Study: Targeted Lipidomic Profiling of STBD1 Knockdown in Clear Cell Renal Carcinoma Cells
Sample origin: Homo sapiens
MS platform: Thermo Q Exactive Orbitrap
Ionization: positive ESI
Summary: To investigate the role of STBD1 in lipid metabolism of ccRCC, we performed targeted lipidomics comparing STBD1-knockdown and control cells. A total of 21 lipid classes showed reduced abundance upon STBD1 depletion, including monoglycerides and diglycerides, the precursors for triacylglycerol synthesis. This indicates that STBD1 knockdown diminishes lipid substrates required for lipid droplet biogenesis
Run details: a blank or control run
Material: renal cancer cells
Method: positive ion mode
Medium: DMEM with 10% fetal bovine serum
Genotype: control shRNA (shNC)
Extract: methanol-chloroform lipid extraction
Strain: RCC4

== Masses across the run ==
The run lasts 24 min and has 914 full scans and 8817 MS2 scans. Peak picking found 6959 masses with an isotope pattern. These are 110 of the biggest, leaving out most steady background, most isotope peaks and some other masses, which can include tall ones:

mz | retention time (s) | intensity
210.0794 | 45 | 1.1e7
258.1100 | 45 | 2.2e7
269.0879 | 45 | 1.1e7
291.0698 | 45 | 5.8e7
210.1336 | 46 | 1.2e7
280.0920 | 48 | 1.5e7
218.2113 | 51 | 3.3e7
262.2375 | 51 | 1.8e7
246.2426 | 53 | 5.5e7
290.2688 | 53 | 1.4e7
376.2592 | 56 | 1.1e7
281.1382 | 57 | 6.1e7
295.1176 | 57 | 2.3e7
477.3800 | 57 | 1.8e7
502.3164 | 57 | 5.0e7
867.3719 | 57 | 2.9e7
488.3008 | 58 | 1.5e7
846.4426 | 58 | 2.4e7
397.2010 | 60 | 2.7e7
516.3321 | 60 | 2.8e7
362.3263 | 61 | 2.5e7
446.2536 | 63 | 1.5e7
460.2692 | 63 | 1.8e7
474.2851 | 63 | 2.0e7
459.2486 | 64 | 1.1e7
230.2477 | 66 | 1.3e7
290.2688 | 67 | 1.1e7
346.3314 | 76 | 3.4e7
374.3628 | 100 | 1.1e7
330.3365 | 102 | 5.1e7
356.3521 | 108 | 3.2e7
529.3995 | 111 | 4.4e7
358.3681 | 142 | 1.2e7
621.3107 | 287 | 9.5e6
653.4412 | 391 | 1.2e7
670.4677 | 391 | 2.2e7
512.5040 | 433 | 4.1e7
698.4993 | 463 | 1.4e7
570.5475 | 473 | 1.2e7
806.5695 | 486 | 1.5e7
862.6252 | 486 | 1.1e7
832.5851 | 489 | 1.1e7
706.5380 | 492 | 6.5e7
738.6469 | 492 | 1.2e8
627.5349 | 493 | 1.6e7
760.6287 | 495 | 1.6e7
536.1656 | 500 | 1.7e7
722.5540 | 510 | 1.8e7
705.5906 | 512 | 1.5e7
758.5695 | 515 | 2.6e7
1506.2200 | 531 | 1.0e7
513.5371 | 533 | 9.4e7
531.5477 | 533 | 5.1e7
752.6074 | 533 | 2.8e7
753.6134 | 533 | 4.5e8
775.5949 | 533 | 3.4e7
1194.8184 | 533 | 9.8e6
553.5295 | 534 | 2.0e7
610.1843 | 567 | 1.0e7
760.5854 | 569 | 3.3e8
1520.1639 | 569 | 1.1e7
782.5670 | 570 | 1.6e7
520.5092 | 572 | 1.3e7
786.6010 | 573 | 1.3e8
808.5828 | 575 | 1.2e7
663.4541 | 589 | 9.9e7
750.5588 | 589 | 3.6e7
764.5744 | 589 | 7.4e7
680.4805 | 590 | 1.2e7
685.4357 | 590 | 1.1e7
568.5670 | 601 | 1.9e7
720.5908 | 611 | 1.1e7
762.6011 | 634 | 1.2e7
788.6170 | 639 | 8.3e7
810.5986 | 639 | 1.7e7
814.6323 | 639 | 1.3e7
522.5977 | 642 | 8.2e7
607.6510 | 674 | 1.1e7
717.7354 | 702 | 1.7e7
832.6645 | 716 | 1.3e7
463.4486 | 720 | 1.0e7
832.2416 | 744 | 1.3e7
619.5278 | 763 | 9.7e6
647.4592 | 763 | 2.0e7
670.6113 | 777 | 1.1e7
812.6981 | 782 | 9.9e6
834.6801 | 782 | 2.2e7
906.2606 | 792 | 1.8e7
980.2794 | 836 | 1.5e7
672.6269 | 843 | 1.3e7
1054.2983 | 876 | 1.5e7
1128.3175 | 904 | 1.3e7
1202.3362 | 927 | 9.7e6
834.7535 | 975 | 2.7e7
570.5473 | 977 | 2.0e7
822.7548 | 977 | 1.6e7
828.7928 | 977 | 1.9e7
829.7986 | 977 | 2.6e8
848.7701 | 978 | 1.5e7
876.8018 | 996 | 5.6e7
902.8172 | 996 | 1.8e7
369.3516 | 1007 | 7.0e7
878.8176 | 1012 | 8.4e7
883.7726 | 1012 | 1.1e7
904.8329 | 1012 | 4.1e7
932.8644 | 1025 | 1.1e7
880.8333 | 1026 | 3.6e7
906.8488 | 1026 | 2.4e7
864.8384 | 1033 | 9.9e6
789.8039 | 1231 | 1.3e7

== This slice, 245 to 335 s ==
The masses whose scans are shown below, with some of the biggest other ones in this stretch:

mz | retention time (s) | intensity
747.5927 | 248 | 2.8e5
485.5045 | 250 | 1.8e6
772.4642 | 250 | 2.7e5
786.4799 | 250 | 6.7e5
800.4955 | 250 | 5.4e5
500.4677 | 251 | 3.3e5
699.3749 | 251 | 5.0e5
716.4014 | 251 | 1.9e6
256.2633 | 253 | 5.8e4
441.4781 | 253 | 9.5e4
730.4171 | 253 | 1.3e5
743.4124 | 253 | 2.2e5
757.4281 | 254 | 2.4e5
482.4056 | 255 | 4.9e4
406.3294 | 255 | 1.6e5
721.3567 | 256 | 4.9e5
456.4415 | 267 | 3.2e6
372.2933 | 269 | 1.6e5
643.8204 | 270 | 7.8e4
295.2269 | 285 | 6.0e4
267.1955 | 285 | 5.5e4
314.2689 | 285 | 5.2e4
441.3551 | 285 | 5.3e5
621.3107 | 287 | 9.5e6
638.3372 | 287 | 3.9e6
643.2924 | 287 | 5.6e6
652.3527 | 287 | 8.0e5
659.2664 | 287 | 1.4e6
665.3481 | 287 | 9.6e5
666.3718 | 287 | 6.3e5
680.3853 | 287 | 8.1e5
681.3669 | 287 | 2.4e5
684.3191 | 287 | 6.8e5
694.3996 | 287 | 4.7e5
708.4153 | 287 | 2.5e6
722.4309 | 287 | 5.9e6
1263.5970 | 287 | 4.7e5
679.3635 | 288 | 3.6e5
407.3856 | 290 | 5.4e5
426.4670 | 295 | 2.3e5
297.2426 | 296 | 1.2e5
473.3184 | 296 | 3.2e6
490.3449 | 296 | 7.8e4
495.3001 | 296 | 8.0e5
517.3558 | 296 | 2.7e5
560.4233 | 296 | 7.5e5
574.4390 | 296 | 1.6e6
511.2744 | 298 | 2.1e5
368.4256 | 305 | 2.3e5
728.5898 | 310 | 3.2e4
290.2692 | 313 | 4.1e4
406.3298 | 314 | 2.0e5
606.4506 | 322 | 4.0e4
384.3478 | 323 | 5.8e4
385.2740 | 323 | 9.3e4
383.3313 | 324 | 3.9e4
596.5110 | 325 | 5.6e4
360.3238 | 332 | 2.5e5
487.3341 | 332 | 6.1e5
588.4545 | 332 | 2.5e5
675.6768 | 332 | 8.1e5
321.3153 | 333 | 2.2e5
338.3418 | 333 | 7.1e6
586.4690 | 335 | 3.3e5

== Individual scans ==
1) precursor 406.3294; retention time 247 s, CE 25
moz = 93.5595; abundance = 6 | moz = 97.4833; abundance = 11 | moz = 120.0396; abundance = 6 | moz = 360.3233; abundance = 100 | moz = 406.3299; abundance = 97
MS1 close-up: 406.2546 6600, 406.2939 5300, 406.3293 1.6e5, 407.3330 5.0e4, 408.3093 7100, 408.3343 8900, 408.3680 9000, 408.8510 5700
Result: Best ion formula, uncertain: C23H45NNaO3+. A better scan would help confirm this.

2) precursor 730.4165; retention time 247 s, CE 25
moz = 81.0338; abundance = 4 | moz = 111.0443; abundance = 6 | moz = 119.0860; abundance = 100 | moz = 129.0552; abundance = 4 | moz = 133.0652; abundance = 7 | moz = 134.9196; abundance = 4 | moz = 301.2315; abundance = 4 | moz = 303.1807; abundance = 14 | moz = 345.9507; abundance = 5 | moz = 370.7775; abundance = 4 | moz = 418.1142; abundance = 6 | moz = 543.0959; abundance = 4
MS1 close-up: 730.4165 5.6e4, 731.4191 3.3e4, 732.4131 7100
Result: Best ion formula, uncertain: C40H60NO11+.
Assigned peaks: 418.1142: C20H20NO9+; 303.1807: C15H27O6+; 133.0652: C9H9O+; 129.0552: C6H9O3+; 119.0860: C9H11+; 111.0443: C6H7O2+; 81.0338: C5H5O+

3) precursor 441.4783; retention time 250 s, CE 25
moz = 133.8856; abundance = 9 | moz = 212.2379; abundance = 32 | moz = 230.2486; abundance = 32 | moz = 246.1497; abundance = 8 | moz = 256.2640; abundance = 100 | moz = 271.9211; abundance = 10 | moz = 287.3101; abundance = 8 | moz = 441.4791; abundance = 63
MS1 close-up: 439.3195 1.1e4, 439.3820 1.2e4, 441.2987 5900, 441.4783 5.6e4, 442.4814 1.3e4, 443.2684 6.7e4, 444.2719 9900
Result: Likely formula C28H60N2O ([M+H]+, ion C28H61N2O+).
Ranked candidates for C28H60N2O [M+H]+: 0.12 CCCCCCCCCCCCNCCN(CCO)CCCCCCCCCCCC (in silico); 0.88 not listed
Assigned peaks: 441.4791: precursor; 256.2640: C16H34NO+; 230.2486: C14H32NO+; 212.2379: C14H30N+

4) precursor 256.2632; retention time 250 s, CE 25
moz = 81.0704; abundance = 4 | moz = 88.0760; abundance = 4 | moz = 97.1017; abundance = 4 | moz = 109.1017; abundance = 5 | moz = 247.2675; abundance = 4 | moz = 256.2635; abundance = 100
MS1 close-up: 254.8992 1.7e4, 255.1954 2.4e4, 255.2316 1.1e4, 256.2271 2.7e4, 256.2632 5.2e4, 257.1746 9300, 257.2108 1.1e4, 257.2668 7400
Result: Appears at about the same time as scan 3, whose fragments include this mass, so it may be a piece formed before the scan. Going by this scan only: The ion is C16H34NO+.
Ranked candidates for C16H33NO [M+H]+: 0.27 Palmitamide, CCCCCCCCCCCCCCCC(N)=O; 0.73 not listed
Assigned peaks: 256.2635: precursor; 109.1017: C8H13+; 97.1017: C7H13+; 88.0760: C4H10NO+; 81.0704: C6H9+

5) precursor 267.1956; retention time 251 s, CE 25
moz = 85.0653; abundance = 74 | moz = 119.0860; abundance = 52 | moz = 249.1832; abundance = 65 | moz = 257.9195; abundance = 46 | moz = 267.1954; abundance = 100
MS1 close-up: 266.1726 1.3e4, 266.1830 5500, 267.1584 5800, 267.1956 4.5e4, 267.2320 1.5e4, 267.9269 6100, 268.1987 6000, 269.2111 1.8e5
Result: Best ion formula, uncertain: C16H27O3+.
Ranked candidates for C16H26O3 [M+H]+: 0.24 CC1CCC2C(C)COC3OC4(C)CCC1C32CO4; 0.08 CC1(C)COC2(CCC3(O)C=CCCCC3C2)OC1; 0.68 not listed
Assigned peaks: 267.1954: precursor; 119.0860: C9H11+; 85.0653: C5H9O+

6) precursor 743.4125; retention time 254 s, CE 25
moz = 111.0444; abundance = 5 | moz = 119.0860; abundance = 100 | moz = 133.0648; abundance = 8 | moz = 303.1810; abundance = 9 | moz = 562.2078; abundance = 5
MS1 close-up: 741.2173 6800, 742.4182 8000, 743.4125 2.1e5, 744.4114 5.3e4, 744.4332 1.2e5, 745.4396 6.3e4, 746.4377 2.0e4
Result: By mass alone: 119.0860 C9H11+, 111.0444 C6H7O2+. Formula candidates: C32H65N4O11P2+ 0.33.

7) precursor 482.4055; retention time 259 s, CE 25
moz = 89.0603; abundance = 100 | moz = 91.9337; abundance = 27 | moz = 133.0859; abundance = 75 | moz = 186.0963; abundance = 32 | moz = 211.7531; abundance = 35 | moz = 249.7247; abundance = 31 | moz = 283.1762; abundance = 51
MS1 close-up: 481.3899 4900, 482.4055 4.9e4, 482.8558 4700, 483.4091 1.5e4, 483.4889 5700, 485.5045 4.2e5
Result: Likely formula C25H52O7 ([M+NH4]+, ion C25H56NO7+). Class: Organooxygen compounds.
Assigned peaks: 283.1762: C12H27O7+

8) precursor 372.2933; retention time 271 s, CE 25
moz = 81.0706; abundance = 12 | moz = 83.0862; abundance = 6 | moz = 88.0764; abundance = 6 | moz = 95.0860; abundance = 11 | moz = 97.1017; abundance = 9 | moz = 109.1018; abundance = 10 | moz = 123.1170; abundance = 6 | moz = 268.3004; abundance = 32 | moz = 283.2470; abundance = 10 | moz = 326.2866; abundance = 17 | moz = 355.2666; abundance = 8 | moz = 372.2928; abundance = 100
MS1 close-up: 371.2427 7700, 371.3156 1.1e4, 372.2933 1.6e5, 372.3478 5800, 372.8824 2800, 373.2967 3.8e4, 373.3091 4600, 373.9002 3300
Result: Likely formula C21H41NO2S ([M+H]+, ion C21H42NO2S+).
Ranked candidates for C21H41NO2S [M+H]+: 0.22 CCCCCCCCCCCCCCCCCC1NC(C(=O)O)CS1 (in silico); 0.78 not listed
Assigned peaks: 372.2928: precursor; 283.2470: C18H35S+ loss of C3H7NO2; 268.3004: C18H38N+; 123.1170: C9H15+; 109.1018: C8H13+; 97.1017: C7H13+; 95.0860: C7H11+; 88.0764: C4H10NO+; 83.0862: C6H11+; 81.0706: C6H9+

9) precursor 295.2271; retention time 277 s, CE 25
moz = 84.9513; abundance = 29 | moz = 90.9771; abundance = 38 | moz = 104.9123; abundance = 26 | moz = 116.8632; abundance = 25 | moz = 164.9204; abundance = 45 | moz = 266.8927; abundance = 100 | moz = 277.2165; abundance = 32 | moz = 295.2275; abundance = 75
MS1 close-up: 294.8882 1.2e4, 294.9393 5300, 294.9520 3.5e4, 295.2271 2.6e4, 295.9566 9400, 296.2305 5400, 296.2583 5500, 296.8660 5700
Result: Best ion formula, uncertain: C18H31O3+. A better scan would help confirm this. Much of the strong signal is not assigned to this ion. The spectrum may be mixed.

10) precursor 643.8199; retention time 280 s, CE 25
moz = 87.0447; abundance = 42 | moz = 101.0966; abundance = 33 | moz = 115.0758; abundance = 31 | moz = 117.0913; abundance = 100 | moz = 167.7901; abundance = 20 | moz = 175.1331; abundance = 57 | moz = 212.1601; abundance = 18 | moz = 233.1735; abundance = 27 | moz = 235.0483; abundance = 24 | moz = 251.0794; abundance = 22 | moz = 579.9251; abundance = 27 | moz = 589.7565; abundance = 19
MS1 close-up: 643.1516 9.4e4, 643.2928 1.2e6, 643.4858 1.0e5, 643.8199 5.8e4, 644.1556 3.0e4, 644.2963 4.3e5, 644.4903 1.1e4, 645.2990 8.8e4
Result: By mass alone: 117.0913 C6H13O2+, 115.0758 C6H11O2+, 101.0966 C6H13O+, 87.0447 C4H7O2+. The spectrum may be mixed.

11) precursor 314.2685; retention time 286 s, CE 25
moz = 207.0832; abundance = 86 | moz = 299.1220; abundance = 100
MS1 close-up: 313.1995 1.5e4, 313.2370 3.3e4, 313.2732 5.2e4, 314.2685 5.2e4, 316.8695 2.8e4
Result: Best ion formula, uncertain: C18H36NO3+. This ion alone may not settle the call.

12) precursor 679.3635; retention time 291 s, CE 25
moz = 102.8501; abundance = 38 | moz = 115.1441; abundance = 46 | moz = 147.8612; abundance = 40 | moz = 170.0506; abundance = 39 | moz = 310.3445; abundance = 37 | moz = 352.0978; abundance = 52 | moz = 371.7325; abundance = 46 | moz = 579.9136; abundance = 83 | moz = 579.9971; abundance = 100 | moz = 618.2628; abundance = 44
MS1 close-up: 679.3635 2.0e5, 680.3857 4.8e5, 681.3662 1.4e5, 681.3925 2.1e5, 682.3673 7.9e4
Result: Best ion formula, uncertain: C35H57N2O7P2+. This ion alone may not settle the call. Much of the strong signal is not assigned to this ion.

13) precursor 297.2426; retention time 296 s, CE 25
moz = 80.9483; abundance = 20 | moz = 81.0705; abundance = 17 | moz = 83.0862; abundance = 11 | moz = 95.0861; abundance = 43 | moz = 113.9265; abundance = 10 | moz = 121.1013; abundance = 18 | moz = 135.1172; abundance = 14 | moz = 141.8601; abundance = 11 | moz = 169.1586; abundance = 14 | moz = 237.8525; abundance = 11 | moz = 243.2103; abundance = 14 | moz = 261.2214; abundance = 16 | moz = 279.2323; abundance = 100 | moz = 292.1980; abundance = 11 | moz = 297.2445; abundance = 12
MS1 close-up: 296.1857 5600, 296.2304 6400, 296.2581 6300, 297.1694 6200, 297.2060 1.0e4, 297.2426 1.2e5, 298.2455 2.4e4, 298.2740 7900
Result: The ion is C18H33O3+.

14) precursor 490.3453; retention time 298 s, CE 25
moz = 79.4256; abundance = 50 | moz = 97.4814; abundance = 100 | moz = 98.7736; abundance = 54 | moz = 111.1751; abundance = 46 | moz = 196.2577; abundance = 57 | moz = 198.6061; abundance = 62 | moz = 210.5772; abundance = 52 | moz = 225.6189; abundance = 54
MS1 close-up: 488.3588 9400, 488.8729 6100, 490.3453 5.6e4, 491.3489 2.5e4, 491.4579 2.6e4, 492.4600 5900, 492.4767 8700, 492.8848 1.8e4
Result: Best ion formula, uncertain: C29H49NO3P+. This ion alone may not settle the call. Much of the strong signal is not assigned to this ion.

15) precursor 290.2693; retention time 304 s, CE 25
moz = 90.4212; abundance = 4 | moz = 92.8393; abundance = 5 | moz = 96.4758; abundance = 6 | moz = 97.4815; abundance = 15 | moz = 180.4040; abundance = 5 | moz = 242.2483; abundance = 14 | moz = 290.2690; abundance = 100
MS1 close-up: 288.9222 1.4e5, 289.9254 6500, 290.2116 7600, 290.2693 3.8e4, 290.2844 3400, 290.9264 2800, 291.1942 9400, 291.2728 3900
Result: Best ion formula, uncertain: C16H36NO3+. A better scan would help confirm this.

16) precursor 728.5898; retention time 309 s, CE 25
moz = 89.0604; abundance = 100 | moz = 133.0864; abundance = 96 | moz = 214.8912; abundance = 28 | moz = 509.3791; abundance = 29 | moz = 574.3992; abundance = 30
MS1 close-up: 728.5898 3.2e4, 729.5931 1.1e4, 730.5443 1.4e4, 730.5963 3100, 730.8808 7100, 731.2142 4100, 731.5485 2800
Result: Best ion formula, uncertain: C38H82NO11+.
Ranked candidates for C38H78O11 [M+NH4]+: 0.37 CCCCCCCCCCCCCCCCCCOCCOCCOCCOCCOCCOCCOCCOCCOCCOCCO; 0.63 not listed

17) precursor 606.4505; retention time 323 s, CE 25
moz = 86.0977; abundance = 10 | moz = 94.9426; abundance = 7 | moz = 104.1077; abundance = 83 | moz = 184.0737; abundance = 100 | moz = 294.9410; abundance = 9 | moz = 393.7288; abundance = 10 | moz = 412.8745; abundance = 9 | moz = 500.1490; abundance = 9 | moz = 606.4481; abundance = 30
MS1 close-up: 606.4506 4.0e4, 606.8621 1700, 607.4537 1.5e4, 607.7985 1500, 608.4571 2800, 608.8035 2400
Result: Fragments are those of a lysophosphatidylcholine. Mass fits LPC 24:1, C32H64NO7P, as [M+H]+.
Assigned peaks: 606.4481: precursor; 184.0737: C5H15NO4P+; 104.1077: C5H14NO+; 86.0977: C5H12N+

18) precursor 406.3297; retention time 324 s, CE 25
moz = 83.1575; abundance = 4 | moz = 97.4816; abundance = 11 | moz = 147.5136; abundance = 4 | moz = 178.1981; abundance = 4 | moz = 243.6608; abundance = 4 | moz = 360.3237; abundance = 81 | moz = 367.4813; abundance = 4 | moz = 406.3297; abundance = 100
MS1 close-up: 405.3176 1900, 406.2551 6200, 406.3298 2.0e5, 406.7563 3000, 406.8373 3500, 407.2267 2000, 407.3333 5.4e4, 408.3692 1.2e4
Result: Best ion formula, uncertain: C23H45NNaO3+. A better scan would help confirm this.

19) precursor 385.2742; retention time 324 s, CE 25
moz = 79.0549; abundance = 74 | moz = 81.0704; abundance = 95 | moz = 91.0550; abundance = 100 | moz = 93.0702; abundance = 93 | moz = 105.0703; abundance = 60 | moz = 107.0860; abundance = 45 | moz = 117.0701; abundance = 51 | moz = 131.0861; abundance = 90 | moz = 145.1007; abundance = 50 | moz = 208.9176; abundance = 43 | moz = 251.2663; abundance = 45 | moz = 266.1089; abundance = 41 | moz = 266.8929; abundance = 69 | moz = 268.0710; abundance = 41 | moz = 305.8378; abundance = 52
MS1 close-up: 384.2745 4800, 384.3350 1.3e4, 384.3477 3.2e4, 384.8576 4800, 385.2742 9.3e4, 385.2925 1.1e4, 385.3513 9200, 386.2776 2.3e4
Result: The ion is C25H37O3+. Possibly formed in the source.
Assigned peaks: 131.0861: C10H11+; 117.0701: C9H9+; 107.0860: C8H11+; 105.0703: C8H9+; 93.0702: C7H9+; 91.0550: C7H7+; 81.0704: C6H9+; 79.0549: C6H7+

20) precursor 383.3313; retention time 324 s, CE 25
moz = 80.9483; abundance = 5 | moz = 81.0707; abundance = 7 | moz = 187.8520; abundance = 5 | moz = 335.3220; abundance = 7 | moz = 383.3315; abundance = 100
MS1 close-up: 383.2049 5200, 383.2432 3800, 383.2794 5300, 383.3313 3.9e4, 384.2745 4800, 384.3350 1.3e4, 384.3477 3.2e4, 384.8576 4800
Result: Best ion formula, uncertain: C27H43O+. A better scan would help confirm this.

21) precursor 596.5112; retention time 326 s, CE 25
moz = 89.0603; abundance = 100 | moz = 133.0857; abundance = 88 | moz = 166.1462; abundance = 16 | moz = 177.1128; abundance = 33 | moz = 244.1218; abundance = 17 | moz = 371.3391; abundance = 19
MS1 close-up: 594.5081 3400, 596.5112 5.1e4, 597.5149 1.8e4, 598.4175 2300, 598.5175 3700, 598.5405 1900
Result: Tentatively CCCCCCCCCCCCCCCCCCOCCOCCOCCOCCOCCOCCOCCO or a related isomer (C32H66O8, [M+NH4]+). Class: Organooxygen compounds. A better scan would help confirm this.

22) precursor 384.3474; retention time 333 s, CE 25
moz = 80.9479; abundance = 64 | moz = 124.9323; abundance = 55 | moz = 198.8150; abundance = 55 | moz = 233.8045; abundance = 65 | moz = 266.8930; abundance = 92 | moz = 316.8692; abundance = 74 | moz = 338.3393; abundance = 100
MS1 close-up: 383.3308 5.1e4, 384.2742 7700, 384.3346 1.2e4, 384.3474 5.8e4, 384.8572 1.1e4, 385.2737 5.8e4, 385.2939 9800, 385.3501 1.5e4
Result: Best ion formula, uncertain: C23H46NO3+. A better scan would help confirm this. Much of the strong signal is not assigned to this ion.

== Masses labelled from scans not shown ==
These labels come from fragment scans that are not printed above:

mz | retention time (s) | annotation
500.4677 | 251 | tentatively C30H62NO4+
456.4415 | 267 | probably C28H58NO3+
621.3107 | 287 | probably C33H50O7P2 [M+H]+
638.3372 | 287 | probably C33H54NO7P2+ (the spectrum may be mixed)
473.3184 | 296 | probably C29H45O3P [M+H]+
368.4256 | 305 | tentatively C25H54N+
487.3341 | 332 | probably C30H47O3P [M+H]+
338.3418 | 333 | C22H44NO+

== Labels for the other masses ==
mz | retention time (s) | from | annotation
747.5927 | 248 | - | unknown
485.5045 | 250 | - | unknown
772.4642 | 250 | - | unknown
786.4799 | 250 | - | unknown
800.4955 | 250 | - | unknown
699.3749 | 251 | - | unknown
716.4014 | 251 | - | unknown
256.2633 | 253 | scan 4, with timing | C16H34NO+, probably an in-source fragment of the molecule that gives 441.4781 (C28H60N2O)
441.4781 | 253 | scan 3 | probably C28H60N2O [M+H]+
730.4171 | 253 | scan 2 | tentatively C40H60NO11+
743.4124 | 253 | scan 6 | unknown
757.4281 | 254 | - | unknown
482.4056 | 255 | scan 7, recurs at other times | probably C25H52O7 [M+NH4]+ (perhaps background, or a peak's tail)
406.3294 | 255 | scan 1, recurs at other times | tentatively C23H45NNaO3+ (perhaps background, or a peak's tail)
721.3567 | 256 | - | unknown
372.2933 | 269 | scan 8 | probably C21H41NO2S [M+H]+
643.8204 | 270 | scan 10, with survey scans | probably an isotope peak of 643.1517
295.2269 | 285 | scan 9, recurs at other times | tentatively C18H31O3+ (the spectrum may be mixed) (perhaps background, or a peak's tail)
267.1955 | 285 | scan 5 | tentatively C16H27O3+
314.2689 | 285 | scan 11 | tentatively C18H36NO3+
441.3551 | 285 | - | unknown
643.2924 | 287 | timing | probably [M+Na]+ of the molecule that gives 621.3107 (C33H50O7P2)
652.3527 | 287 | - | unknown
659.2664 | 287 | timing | probably [M+K]+ of the molecule that gives 621.3107 (C33H50O7P2)
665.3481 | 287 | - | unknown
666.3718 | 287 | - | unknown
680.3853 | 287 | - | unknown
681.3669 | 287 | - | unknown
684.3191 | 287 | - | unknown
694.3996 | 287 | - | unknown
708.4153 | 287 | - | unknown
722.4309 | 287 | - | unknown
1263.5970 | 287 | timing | probably [2M+Na]+ of the molecule that gives 621.3107 (C33H50O7P2)
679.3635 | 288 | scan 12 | tentatively C35H57N2O7P2+ (the spectrum may be mixed)
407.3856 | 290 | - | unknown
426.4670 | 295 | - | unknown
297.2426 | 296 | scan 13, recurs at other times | probably C18H33O3+ (perhaps background, or a peak's tail)
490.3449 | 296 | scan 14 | tentatively C29H49NO3P+ (the spectrum may be mixed)
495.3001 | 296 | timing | probably [M+Na]+ of the molecule that gives 473.3184 (C29H45O3P)
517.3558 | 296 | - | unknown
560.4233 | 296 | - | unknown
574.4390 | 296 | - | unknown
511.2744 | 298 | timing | probably [M+K]+ of the molecule that gives 473.3184 (C29H45O3P)
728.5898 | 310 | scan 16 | tentatively C38H82NO11+
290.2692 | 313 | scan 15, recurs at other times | tentatively C16H36NO3+ (perhaps background, or a peak's tail)
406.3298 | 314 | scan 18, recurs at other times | tentatively C23H45NNaO3+ (perhaps background, or a peak's tail)
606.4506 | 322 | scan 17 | LPC 24:1, C32H64NO7P [M+H]+
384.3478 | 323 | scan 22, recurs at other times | tentatively C23H46NO3+ (the spectrum may be mixed) (perhaps background, or a peak's tail)
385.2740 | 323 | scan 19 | C25H37O3+
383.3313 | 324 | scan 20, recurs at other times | tentatively C27H43O+ (perhaps background, or a peak's tail)
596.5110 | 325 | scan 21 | tentatively CCCCCCCCCCCCCCCCCCOCCOCCOCCOCCOCCOCCOCCO or an isomer, C32H66O8 [M+NH4]+, usually a lab contaminant
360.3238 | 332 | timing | probably [M+Na]+ of the molecule that gives 338.3418 (C22H43NO)
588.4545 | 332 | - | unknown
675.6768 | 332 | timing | probably [2M+H]+ of the molecule that gives 338.3418 (C22H43NO)
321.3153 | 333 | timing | probably [M+H-NH3]+ of the molecule that gives 338.3418 (C22H43NO)
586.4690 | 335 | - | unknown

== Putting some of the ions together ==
- At 253 s, 2 masses probably come from one molecule, C28H60N2O: 441.4781 [M+H]+ and 256.2633 fragment.
- At 287 s, 4 masses probably come from one molecule, C33H50O7P2: 621.3107 [M+H]+, 643.2924 [M+Na]+, 659.2664 [M+K]+ and 1263.5970 [2M+Na]+.
- At 296 s, 3 masses probably come from one molecule, C29H45O3P: 473.3184 [M+H]+, 495.3001 [M+Na]+ and 511.2744 [M+K]+.
- At 333 s, 4 masses probably come from one molecule, C22H43NO: 338.3418 [M+H]+, 360.3238 [M+Na]+, 675.6768 [2M+H]+ and 321.3153 [M+H-NH3]+.